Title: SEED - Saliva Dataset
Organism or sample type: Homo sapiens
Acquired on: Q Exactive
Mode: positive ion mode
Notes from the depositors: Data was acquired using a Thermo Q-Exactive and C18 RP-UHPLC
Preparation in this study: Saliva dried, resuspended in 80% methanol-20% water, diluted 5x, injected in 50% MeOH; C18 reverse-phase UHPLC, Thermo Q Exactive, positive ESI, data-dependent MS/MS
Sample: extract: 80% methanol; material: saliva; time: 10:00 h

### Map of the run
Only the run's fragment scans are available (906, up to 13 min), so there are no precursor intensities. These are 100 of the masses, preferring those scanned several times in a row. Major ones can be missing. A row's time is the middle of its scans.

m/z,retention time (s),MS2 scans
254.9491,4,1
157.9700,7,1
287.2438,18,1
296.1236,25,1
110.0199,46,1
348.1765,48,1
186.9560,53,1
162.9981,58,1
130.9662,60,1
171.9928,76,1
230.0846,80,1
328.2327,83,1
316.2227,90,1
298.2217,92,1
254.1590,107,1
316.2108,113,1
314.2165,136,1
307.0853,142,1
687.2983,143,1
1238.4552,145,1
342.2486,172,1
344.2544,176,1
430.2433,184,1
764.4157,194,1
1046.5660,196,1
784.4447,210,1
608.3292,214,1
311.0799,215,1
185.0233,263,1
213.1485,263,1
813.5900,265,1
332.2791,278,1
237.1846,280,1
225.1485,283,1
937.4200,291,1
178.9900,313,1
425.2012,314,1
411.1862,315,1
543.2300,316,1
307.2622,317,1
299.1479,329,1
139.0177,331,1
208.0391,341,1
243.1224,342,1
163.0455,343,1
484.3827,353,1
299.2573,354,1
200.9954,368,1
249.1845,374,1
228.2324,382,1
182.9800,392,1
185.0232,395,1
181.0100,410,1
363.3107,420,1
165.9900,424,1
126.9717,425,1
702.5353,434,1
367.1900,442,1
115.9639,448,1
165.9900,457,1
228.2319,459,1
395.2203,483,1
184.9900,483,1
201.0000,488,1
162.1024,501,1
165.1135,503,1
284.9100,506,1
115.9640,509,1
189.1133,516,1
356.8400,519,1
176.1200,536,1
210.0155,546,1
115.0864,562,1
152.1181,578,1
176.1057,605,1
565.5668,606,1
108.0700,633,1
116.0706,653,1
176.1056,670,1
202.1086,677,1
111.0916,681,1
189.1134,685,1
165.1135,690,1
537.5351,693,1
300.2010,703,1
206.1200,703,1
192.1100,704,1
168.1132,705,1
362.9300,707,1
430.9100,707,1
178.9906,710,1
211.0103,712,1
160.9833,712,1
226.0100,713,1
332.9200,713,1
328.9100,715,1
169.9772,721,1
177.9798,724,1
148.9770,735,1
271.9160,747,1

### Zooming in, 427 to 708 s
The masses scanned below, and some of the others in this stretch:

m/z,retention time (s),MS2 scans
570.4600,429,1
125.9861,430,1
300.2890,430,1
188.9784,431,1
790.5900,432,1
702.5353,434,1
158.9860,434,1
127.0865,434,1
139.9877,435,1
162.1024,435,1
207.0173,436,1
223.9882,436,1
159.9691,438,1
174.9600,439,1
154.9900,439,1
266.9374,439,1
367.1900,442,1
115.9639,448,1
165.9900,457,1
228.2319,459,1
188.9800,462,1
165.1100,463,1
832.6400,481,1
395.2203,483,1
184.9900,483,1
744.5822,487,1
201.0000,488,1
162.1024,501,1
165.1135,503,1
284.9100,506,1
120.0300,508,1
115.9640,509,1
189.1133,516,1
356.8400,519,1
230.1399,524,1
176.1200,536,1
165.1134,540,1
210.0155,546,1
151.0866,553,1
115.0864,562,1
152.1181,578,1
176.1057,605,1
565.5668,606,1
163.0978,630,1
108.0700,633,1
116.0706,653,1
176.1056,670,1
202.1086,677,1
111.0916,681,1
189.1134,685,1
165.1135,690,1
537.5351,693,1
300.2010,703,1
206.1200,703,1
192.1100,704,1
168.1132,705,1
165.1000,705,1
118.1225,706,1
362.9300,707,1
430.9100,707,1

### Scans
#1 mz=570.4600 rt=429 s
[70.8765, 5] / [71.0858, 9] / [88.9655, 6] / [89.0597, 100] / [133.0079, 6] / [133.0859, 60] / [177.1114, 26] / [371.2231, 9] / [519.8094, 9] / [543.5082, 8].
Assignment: C29H64NO9+; most likely C29H60O9 as [M+NH4]+. No structure assigned.
Chance of each structure for C29H60O9 [M+NH4]+: 0.26 CCCCCCCCCCCC(C)OCCOCCOCCOCCOCCOCCOCCOCCO; 0.14 CCCCCCCCCCCCCOCCOCCOCCOCCOCCOCCOCCOCCO; 0.04 CCCCCCCCCCC(CC)OCCOCCOCCOCCOCCOCCOCCOCCO (in silico); 0.03 CCCCCCC(CCCCCC)OCCOCCOCCOCCOCCOCCOCCOCCO (in silico); 0.53 not listed

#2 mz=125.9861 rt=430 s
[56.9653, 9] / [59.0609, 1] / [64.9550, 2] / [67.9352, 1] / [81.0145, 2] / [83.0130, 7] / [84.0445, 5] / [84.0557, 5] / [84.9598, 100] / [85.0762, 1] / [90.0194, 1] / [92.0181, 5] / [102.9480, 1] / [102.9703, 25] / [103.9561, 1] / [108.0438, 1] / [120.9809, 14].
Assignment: Reads as calcium adduct ion (CaC3H4NO2+).

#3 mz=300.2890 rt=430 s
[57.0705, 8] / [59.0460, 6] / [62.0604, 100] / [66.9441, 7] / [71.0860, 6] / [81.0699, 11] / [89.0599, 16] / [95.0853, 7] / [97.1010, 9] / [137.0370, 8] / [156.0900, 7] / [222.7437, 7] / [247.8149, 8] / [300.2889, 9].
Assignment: N-acylethanolamine; NAE 16:0; C18H37NO2; [M+H]+.

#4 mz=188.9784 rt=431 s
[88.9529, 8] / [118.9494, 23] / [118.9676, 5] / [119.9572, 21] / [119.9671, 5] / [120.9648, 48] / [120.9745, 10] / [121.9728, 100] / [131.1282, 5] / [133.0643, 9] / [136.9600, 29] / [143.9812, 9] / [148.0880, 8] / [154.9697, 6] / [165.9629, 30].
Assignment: Reads as inorganic or metal-containing ion.

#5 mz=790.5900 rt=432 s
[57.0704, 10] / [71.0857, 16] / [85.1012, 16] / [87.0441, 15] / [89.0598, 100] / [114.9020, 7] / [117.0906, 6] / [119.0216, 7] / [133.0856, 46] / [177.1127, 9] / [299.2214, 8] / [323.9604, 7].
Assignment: Assigned product ions: 133.0856 C6H13O3+, 89.0598 C4H9O2+, 87.0441 C4H7O2+, 85.1012 C6H13+, 71.0857 C5H11+, 57.0704 C4H9+. C39H84NO14+; most likely C39H80O14 as [M+NH4]+. No structure assigned.
Chance of each structure for C39H80O14 [M+NH4]+: 0.26 CCCCCCCCCCCCCOCCOCCOCCOCCOCCOCCOCCOCCOCCOCCOCCOCCOCCO; 0.05 CC(C)CCCCCCCCCCOCCOCCOCCOCCOCCOCCOCCOCCOCCOCCOCCOCCOCCO; 0.69 not listed

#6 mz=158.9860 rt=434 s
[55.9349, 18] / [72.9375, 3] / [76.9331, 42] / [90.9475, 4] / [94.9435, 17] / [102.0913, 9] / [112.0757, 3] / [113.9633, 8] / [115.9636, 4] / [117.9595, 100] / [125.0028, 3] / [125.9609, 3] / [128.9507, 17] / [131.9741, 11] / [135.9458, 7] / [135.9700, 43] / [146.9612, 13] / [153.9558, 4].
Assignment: Reads as inorganic or metal-containing ion.

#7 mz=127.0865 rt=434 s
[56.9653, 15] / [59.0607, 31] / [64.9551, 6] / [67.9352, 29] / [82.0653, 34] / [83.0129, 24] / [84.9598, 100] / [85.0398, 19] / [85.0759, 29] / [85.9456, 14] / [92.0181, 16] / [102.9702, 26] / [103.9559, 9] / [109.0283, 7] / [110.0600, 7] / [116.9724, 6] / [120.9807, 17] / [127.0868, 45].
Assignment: C6H11N2O+; most likely C6H10N2O as [M+H]+. No structure assigned.

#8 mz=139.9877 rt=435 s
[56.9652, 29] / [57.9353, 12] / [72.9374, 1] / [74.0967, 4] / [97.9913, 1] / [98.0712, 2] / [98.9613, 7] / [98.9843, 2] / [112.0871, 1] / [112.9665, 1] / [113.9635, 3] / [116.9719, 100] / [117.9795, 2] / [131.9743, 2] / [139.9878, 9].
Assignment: Reads as inorganic or metal-containing ion.

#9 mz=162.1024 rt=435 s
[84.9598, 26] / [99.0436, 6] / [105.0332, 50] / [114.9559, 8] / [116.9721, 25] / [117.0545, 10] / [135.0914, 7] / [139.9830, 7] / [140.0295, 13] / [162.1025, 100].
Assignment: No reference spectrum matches. Formula: undetermined. Losses from the precursor: HCN to 135.0914. Low-mass fragments fit 135.0914 C8H11N2+.

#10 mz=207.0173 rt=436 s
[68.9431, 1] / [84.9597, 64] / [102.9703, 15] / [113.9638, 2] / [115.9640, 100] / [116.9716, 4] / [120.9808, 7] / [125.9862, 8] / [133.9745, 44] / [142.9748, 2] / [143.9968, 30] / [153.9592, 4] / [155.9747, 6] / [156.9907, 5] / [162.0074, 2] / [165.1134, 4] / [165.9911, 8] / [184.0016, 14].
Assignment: Reads as inorganic or metal-containing ion.

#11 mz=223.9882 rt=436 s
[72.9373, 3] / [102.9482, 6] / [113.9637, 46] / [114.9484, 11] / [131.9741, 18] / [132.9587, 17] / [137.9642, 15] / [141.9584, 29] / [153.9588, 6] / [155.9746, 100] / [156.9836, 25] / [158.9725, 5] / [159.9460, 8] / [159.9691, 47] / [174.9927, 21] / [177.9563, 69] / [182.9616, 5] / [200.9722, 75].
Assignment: Reads as inorganic or metal-containing ion.

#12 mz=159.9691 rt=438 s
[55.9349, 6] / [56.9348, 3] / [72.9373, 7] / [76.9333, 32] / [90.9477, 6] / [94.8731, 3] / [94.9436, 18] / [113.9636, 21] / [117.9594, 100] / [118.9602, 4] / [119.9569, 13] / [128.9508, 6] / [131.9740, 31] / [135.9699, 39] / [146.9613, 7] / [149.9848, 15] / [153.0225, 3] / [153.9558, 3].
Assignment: Reads as inorganic or metal-containing ion.

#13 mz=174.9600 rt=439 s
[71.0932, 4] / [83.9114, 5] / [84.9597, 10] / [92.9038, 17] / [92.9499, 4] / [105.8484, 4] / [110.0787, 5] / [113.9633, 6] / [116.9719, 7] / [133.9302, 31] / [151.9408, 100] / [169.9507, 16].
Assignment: Reads as inorganic or metal-containing ion.

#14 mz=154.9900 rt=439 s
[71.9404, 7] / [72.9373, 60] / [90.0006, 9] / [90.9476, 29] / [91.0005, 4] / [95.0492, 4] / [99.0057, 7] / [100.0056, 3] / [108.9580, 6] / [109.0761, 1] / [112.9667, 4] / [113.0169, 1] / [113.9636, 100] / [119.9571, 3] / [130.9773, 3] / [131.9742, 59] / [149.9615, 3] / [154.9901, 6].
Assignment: Reads as inorganic or metal-containing ion.

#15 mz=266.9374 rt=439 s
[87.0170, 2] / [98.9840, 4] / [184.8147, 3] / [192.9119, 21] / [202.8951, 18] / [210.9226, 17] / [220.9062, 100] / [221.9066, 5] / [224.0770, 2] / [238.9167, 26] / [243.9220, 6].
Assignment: Reads as inorganic or metal-containing ion.

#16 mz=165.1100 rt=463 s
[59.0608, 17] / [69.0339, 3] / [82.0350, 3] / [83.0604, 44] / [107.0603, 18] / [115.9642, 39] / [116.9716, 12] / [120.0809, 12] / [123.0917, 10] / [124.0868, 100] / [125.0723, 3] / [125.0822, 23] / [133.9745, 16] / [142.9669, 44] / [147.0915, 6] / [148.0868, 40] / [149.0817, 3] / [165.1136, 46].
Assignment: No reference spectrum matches. Formula: undetermined. Low-mass fragments fit 83.0604 C4H7N2+, 59.0608 C2H7N2+.

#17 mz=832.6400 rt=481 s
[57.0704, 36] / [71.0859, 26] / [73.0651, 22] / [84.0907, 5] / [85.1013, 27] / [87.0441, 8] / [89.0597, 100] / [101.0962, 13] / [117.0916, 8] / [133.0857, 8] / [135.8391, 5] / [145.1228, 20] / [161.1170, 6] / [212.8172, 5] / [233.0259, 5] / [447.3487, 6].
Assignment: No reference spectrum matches. Formula: undetermined. Low-mass fragments fit 89.0597 C4H9O2+, 85.1013 C6H13+, 73.0651 C4H9O+, 71.0859 C5H11+, 57.0704 C4H9+.

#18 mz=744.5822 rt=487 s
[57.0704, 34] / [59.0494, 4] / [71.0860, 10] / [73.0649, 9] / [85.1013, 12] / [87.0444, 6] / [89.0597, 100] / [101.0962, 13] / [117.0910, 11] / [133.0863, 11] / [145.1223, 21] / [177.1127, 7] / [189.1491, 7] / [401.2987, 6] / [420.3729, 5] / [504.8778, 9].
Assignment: C38H82NO12+; most likely C38H78O12 as [M+NH4]+. No structure assigned.
Chance of each structure for C38H78O12 [M+NH4]+: 0.48 CCCCCCCCCCCCOCCOCCOCCOCCOCCOCCOCCOCCOCCOCCOCCOCCCC; 0.14 CCCCCCCCCCCCCCCCOCCOCCOCCOCCOCCOCCOCCOCCOCCOCCOCCO; 0.38 not listed

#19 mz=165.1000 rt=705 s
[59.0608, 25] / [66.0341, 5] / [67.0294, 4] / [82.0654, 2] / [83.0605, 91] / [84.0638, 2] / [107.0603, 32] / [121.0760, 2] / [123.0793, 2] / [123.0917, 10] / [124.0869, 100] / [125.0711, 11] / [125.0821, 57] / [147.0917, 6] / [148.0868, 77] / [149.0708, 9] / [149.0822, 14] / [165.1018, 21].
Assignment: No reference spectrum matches. Formula: undetermined. Low-mass fragments fit 125.0821 C5H9N4+, 123.0917 C7H11N2+, 107.0603 C6H7N2+, 83.0605 C4H7N2+, 59.0608 C2H7N2+.

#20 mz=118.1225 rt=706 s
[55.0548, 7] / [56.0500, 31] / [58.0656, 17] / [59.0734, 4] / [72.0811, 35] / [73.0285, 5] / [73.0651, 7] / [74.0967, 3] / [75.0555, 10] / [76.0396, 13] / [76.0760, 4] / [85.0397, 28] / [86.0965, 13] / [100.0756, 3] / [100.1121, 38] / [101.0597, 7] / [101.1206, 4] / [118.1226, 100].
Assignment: Tentative composition C6H16NO+.
Chance of each structure for C6H15NO [M+H]+: 0.06 hexyl(oxido)azanium, CCCCCC[NH2+][O-]; 0.05 N-propylpropan-1-amine oxide, CCC[NH+]([O-])CCC; 0.89 not listed

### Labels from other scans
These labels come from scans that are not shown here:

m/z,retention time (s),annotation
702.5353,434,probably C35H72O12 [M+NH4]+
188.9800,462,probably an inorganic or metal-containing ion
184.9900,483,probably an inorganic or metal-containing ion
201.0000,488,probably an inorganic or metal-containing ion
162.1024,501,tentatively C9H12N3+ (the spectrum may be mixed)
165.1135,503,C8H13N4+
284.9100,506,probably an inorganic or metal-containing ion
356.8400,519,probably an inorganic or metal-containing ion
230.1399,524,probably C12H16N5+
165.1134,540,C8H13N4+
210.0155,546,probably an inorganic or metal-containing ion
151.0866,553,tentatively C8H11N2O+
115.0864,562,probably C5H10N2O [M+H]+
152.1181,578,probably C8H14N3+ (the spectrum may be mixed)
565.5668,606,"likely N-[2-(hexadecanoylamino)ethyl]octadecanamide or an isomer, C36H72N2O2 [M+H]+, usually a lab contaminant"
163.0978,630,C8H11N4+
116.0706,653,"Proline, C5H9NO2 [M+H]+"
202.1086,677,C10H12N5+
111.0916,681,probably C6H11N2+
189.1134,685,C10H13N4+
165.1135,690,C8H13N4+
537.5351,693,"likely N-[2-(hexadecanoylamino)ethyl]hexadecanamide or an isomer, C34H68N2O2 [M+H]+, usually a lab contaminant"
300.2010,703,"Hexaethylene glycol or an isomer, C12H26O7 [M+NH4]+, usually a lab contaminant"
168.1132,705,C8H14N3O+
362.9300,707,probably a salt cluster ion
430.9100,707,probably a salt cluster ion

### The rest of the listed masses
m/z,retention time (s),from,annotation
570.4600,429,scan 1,probably C29H60O9 [M+NH4]+
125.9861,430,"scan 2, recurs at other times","probably a calcium adduct ion (perhaps background, or a peak's tail)"
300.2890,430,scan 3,"NAE 16:0, C18H37NO2 [M+H]+"
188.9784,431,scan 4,probably an inorganic or metal-containing ion
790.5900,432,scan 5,probably C39H80O14 [M+NH4]+
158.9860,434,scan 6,probably an inorganic or metal-containing ion
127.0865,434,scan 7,probably C6H10N2O [M+H]+
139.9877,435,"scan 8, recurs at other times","probably an inorganic or metal-containing ion (perhaps background, or a peak's tail)"
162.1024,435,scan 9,no label
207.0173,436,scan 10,probably an inorganic or metal-containing ion
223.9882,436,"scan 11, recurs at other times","probably an inorganic or metal-containing ion (perhaps background, or a peak's tail)"
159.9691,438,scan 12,probably an inorganic or metal-containing ion
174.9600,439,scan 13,probably an inorganic or metal-containing ion
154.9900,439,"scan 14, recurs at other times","probably an inorganic or metal-containing ion (perhaps background, or a peak's tail)"
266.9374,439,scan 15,probably an inorganic or metal-containing ion
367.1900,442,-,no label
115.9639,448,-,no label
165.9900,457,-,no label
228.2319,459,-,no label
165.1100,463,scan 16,no label
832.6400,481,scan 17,no label
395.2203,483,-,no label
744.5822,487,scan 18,probably C38H78O12 [M+NH4]+
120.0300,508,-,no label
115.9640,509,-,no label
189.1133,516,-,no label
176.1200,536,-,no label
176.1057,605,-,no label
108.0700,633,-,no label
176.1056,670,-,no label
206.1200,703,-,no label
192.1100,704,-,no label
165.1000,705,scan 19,no label
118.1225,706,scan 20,tentatively C6H16NO+